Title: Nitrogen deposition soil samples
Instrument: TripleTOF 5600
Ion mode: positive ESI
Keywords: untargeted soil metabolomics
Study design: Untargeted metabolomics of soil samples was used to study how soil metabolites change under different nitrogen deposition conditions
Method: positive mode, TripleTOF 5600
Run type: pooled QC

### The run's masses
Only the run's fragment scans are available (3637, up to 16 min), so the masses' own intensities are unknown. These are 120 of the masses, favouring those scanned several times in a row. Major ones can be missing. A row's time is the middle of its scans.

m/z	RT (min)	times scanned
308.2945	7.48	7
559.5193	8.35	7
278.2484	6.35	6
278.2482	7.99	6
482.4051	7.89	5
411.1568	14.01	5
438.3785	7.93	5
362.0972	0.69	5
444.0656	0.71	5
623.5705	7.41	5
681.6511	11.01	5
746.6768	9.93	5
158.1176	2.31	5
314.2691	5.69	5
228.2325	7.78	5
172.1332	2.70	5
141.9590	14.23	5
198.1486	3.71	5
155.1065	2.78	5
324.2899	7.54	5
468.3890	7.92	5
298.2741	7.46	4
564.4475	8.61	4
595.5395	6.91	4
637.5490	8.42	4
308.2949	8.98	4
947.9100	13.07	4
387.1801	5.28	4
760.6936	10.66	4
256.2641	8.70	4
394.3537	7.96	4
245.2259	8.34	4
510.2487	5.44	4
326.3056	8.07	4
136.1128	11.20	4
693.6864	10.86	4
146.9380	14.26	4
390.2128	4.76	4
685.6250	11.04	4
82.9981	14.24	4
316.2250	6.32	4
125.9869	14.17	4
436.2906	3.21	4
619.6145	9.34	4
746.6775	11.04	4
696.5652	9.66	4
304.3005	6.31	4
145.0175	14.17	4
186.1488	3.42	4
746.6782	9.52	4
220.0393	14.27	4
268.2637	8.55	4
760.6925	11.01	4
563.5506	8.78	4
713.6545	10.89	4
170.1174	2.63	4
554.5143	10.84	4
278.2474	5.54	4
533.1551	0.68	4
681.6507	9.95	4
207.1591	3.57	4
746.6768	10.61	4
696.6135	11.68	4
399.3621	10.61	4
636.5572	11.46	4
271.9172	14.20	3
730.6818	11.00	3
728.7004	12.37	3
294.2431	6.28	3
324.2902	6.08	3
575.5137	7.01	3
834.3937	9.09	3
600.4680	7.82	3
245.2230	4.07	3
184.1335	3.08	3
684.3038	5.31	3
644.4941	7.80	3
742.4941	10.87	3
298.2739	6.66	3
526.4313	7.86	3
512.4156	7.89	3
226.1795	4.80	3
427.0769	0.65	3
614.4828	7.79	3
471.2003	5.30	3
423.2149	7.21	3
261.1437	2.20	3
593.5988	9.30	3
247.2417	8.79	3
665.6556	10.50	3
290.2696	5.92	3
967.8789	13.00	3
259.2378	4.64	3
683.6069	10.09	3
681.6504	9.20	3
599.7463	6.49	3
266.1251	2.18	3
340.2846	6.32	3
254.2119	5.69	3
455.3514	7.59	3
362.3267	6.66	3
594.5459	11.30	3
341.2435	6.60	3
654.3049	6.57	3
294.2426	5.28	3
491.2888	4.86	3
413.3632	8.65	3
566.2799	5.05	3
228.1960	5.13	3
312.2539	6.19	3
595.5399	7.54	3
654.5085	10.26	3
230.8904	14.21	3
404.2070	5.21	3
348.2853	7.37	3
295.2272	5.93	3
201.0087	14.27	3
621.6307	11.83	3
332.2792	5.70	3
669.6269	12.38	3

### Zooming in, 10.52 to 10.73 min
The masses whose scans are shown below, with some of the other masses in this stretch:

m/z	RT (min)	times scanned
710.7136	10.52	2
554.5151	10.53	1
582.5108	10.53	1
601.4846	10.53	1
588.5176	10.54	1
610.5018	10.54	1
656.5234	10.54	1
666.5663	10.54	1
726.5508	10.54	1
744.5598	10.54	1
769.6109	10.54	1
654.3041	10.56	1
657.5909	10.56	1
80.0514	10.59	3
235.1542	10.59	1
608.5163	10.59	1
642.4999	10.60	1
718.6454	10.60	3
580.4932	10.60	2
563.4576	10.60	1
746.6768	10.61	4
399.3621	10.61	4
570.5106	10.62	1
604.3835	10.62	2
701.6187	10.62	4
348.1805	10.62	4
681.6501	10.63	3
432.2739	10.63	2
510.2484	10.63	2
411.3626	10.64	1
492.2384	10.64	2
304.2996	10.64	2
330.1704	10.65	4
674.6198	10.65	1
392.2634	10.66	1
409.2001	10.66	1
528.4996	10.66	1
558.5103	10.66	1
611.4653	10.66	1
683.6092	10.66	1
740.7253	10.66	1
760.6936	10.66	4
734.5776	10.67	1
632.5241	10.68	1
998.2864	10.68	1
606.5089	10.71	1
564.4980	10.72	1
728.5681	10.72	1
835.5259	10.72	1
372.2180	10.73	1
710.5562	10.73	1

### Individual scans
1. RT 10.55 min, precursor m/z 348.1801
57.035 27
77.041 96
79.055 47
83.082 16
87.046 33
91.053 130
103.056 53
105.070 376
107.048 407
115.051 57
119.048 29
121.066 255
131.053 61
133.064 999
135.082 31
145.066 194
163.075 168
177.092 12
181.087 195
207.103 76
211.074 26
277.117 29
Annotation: C19H26NO5+; most likely C19H22O5 as [M+NH4]+. No structure assigned. (p = 0.74).
Possible structures for C19H22O5 [M+NH4]+ (probability): 0.18 OCC(O)COc1ccc(Cc2ccc(OCC3CO3)cc2)cc1; 0.06 OCC(O)COc1ccccc1Cc1ccccc1OCC1CO1; 0.05 OCC(O)COc1ccccc1Cc1ccc(OCC2CO2)cc1; 0.71 not listed

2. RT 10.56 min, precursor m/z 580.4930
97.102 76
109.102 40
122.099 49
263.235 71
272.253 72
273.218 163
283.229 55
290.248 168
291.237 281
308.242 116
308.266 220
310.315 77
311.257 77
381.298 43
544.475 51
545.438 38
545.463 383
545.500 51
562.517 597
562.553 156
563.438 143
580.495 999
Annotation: Best ion formula, uncertain: C35H66NO5+.

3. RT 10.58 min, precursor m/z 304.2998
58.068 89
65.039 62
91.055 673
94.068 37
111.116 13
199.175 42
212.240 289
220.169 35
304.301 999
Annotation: Best ion formula, uncertain: C21H38N+. This scan alone may not settle the call. (p = 0.81)

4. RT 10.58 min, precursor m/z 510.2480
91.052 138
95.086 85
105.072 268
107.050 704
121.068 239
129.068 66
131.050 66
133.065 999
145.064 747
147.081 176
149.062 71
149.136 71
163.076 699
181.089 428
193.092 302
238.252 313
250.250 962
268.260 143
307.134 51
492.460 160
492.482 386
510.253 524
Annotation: Best ion formula, uncertain: C29H36NO7+. This ion alone may not settle the call. (p = 0.88)

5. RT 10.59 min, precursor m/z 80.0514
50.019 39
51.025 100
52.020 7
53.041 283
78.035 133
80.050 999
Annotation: Composition C5H6N+; not identified further.

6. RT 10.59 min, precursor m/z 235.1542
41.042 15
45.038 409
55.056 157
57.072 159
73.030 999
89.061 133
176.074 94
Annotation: Composition C11H23O5+; not identified further. This ion alone may not settle the call. Some main peaks are unassigned, so the spectrum may be mixed.

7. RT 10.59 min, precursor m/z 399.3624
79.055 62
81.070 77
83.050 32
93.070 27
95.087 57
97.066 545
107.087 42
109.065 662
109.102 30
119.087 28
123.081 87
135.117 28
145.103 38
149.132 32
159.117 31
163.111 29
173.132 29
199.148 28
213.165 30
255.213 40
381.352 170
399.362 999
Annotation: Tentatively campest-4-en-3-one, CC(C)C(C)CCC(C)C1CCC2C3CCC4=CC(=O)CCC4(C)C3CCC12C (C28H46O, [M+H]+). (p = 0.69). Class: Steroids and steroid derivatives.
Possible structures for C28H46O [M+H]+ (probability): 0.69 campest-4-en-3-one, CC(C)C(C)CCC(C)C1CCC2C3CCC4=CC(=O)CCC4(C)C3CCC12C; 0.03 CCC(C)CCCC(C)C1CCC2C3CCC4=CC(=O)CCC4(C)C3CCC12C; 0.28 not listed

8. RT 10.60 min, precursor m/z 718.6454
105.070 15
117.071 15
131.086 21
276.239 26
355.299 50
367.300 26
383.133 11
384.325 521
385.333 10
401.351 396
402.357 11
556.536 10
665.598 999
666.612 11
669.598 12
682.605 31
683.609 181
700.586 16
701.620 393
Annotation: C44H84N3O4+; most likely C44H80N2O4 as [M+NH4]+. No structure assigned. (p = 0.72)

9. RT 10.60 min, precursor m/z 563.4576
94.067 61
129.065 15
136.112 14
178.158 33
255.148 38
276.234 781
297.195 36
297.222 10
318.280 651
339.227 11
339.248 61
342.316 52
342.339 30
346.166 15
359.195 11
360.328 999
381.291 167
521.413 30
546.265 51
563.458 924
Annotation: C37H59N2O2+; most likely C37H58N2O2 as [M+H]+. No structure assigned. (p = 0.97). Class: Benzene and substituted derivatives.
Possible structures for C37H58N2O2 [M+H]+ (probability): 0.15 CCCCCCCCCCCC(=O)N(C(=O)Nc1c(C(C)C)cccc1C(C)C)c1c(C(C)C)cccc1C(C)C (in silico); 0.85 not listed

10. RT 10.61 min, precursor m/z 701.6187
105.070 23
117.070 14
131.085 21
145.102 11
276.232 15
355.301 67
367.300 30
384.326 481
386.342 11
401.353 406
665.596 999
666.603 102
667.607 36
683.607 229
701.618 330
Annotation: [M+H]+ of C44H80N2O4; a weak lead is CCCCCCC(O)CCCCCCCCCCC(=O)NCc1cccc(CNC(=O)CCCCCCCCCCC(O)CCCCCC)c1 or something close to it. (p = 0.55) Class: Fatty Acyls.

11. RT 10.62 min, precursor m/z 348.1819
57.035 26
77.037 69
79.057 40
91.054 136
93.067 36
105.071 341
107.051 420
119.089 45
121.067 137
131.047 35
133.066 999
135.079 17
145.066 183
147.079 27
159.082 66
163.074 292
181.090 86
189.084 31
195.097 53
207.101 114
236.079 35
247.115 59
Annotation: C19H26NO5+; most likely C19H22O5 as [M+NH4]+. No structure assigned. (p = 0.75).
Possible structures for C19H22O5 [M+NH4]+ (probability): 0.18 OCC(O)COc1ccc(Cc2ccc(OCC3CO3)cc2)cc1; 0.06 OCC(O)COc1ccccc1Cc1ccccc1OCC1CO1; 0.05 OCC(O)COc1ccccc1Cc1ccc(OCC2CO2)cc1; 0.71 not listed

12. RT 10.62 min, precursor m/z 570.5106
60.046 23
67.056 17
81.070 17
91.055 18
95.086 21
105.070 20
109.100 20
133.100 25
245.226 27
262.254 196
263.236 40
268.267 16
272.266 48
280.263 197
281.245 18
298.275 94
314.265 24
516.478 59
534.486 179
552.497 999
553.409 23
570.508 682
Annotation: C34H68NO5+; most likely C34H67NO5 as [M+H]+. No structure assigned. (p = 0.98) Class: Sphingolipids.

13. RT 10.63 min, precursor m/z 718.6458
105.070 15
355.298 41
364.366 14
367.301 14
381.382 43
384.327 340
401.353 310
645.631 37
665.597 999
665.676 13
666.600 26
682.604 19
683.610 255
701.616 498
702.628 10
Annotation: C44H84N3O4+; most likely C44H80N2O4 as [M+NH4]+. No structure assigned. (p = 0.72)

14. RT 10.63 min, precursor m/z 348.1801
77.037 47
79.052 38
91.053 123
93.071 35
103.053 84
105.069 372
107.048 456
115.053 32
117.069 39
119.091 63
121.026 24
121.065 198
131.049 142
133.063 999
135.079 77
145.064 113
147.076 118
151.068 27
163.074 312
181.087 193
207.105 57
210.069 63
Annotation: C19H26NO5+; most likely C19H22O5 as [M+NH4]+. No structure assigned. (p = 0.74).
Possible structures for C19H22O5 [M+NH4]+ (probability): 0.18 OCC(O)COc1ccc(Cc2ccc(OCC3CO3)cc2)cc1; 0.06 OCC(O)COc1ccccc1Cc1ccccc1OCC1CO1; 0.05 OCC(O)COc1ccccc1Cc1ccc(OCC2CO2)cc1; 0.71 not listed

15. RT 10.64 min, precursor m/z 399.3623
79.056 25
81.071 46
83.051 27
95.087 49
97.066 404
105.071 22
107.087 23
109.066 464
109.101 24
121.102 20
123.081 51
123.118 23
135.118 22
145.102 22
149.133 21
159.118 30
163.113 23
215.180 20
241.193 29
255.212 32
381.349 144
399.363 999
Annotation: Tentatively campest-4-en-3-one, CC(C)C(C)CCC(C)C1CCC2C3CCC4=CC(=O)CCC4(C)C3CCC12C (C28H46O, [M+H]+). (p = 0.69). Class: Steroids and steroid derivatives.
Possible structures for C28H46O [M+H]+ (probability): 0.69 campest-4-en-3-one, CC(C)C(C)CCC(C)C1CCC2C3CCC4=CC(=O)CCC4(C)C3CCC12C; 0.03 CCC(C)CCCC(C)C1CCC2C3CCC4=CC(=O)CCC4(C)C3CCC12C; 0.28 not listed

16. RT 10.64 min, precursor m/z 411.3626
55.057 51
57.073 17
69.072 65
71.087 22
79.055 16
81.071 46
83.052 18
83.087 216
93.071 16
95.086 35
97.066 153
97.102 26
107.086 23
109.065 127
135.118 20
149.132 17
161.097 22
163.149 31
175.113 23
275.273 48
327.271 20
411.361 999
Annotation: Tentatively Stigmasta-4,22-dien-3-one, CCC(C=CC(C)C1CCC2C3CCC4=CC(=O)CCC4(C)C3CCC12C)C(C)C (C29H46O, [M+H]+). (p = 0.55). Class: Steroids and steroid derivatives.
Possible structures for C29H46O [M+H]+ (probability): 0.55 Stigmasta-4,22-dien-3-one, CCC(C=CC(C)C1CCC2C3CCC4=CC(=O)CCC4(C)C3CCC12C)C(C)C; 0.45 not listed

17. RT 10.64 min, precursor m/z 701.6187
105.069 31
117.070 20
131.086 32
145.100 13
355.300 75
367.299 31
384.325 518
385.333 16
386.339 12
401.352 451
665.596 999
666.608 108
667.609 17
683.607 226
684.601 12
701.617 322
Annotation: [M+H]+ of C44H80N2O4; a weak lead is CCCCCCC(O)CCCCCCCCCCC(=O)NCc1cccc(CNC(=O)CCCCCCCCCCC(O)CCCCCC)c1 or something close to it. (p = 0.55) Class: Fatty Acyls.

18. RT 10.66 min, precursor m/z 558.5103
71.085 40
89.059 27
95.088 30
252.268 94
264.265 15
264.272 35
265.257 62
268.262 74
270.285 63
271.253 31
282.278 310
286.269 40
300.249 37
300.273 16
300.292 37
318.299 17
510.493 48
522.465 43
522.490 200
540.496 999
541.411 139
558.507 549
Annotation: Tentatively the lipid Cer 33:0;O4 (C33H67NO5, [M+H]+). (p = 0.54)

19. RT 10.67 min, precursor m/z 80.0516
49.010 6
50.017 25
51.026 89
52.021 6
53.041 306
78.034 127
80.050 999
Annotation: Composition C5H6N+; not identified further.

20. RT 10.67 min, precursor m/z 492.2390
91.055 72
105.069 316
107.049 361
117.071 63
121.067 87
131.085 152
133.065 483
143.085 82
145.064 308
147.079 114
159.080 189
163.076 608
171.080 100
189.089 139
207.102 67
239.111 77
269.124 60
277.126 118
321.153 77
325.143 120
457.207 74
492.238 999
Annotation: C29H34NO6+; most likely C29H30O6 as [M+NH4]+. No structure assigned. (p = 0.95).
Possible structures for C29H30O6 [M+NH4]+ (probability): 0.09 c1ccc(OCC2CO2)c(Cc2cccc(Cc3ccccc3OCC3CO3)c2OCC2CO2)c1; 0.06 CC(c1ccc(OCC2CO2)cc1)(c1ccc(OCC2CO2)cc1)c1ccc(OCC2CO2)cc1; 0.04 c1cc(OCC2CO2)ccc1Cc1ccc(Cc2ccc(OCC3CO3)cc2)c(OCC2CO2)c1; 0.81 not listed

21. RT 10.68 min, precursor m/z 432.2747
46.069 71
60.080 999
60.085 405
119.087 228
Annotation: Composition C25H38NO5+; not identified further. This ion alone may not settle the call.

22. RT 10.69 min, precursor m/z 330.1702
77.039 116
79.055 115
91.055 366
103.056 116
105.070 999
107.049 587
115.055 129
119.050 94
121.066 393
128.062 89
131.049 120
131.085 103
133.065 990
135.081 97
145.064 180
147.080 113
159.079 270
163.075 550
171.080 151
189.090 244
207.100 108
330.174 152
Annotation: [M+NH4]+ of C19H20O4; a weak lead is c1cc(OCC2CO2)ccc1Cc1ccc(OCC2CO2)cc1 or something close to it. (p = 0.56). Class: Benzene and substituted derivatives.
Possible structures for C19H20O4 [M+NH4]+ (probability): 0.30 c1cc(OCC2CO2)ccc1Cc1ccc(OCC2CO2)cc1; 0.12 c1ccc(OCC2CO2)c(Cc2ccccc2OCC2CO2)c1; 0.07 c1ccc(OCC2CO2)c(Cc2ccc(OCC3CO3)cc2)c1; 0.51 not listed

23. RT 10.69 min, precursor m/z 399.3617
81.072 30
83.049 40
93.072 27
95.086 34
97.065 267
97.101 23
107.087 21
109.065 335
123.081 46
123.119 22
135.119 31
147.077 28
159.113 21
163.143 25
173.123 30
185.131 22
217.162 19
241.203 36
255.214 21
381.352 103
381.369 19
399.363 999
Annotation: Tentatively campest-4-en-3-one, CC(C)C(C)CCC(C)C1CCC2C3CCC4=CC(=O)CCC4(C)C3CCC12C (C28H46O, [M+H]+). (p = 0.67). Class: Steroids and steroid derivatives.
Possible structures for C28H46O [M+H]+ (probability): 0.67 campest-4-en-3-one, CC(C)C(C)CCC(C)C1CCC2C3CCC4=CC(=O)CCC4(C)C3CCC12C; 0.03 CCC(C)CCCC(C)C1CCC2C3CCC4=CC(=O)CCC4(C)C3CCC12C; 0.30 not listed

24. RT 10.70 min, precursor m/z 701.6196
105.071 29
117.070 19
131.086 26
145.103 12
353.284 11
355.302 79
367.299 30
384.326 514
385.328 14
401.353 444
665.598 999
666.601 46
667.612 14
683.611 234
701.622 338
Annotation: [M+H]+ of C44H80N2O4; a weak lead is CCCCCCC(O)CCCCCCCCCCC(=O)NCc1cccc(CNC(=O)CCCCCCCCCCC(O)CCCCCC)c1 or something close to it. (p = 0.55) Class: Fatty Acyls.

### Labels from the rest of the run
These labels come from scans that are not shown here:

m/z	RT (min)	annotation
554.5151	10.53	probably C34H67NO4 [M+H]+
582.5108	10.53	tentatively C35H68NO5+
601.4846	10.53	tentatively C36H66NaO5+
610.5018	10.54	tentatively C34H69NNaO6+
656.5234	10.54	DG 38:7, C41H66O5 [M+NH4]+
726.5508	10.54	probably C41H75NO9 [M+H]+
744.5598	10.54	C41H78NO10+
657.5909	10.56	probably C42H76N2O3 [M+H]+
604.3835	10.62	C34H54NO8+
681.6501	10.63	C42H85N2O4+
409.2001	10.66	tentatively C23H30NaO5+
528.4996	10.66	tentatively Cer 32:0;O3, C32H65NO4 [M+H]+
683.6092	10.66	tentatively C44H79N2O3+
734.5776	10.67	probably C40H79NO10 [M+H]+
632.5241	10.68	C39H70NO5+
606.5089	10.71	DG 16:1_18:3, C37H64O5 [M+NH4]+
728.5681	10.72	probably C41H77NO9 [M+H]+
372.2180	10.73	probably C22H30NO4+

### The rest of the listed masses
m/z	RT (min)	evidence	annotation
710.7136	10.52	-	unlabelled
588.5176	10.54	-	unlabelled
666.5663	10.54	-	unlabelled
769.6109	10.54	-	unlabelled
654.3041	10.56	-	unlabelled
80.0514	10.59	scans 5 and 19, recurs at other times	probably C5H6N+ (perhaps background, or a peak's tail)
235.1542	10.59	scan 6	probably C11H23O5+ (the spectrum may be mixed)
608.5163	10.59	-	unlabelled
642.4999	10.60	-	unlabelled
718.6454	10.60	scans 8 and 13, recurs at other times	probably C44H80N2O4 [M+NH4]+ (perhaps background, or a peak's tail)
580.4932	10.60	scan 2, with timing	tentatively C35H66NO5+, though it may just be [M+Na]+ of the molecule that gives 558.5103 (tentatively Cer 33:0;O4)
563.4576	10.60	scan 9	probably C37H58N2O2 [M+H]+
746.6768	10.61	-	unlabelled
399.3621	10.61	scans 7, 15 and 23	tentatively campest-4-en-3-one, C28H46O [M+H]+
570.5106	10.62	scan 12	probably C34H67NO5 [M+H]+
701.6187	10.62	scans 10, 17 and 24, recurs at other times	tentatively CCCCCCC(O)CCCCCCCCCCC(=O)NCc1cccc(CNC(=O)CCCCCCCCCCC(O)CCCCCC)c1 or an isomer, C44H80N2O4 [M+H]+, usually a lab contaminant (perhaps background, or a peak's tail)
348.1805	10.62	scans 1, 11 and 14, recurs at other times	probably C19H22O5 [M+NH4]+ (perhaps background, or a peak's tail)
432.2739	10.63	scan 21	probably C25H38NO5+
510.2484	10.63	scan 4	tentatively C29H36NO7+
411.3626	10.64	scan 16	tentatively Stigmasta-4,22-dien-3-one, C29H46O [M+H]+
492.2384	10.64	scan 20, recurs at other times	probably C29H30O6 [M+NH4]+ (perhaps background, or a peak's tail)
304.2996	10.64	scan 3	tentatively C21H38N+
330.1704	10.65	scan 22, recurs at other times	tentatively c1cc(OCC2CO2)ccc1Cc1ccc(OCC2CO2)cc1 or an isomer, C19H20O4 [M+NH4]+, usually a lab contaminant (perhaps background, or a peak's tail)
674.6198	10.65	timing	probably [M+NH4]+ of the molecule that gives 657.5909 (C42H76N2O3)
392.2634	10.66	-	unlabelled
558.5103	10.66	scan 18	tentatively Cer 33:0;O4, C33H67NO5 [M+H]+
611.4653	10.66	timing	probably [M+Na]+ of the molecule that gives 606.5089 (DG 16:1_18:3)
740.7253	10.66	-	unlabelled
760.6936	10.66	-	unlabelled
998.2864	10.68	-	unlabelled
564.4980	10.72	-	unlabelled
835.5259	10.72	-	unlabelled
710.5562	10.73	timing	probably [M+H-H2O]+ of the molecule that gives 728.5681 (C41H77NO9)

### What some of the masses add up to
- At 10.56 min, 2 masses probably come from one molecule, C42H76N2O3: 657.5909 [M+H]+ and 674.6198 [M+NH4]+.
- At 10.71 min, 2 masses probably come from one molecule, DG 16:1_18:3 (C37H64O5): 606.5089 [M+NH4]+ and 611.4653 [M+Na]+.
- At 10.72 min, 2 masses probably come from one molecule, C41H77NO9: 728.5681 [M+H]+ and 710.5562 [M+H-H2O]+.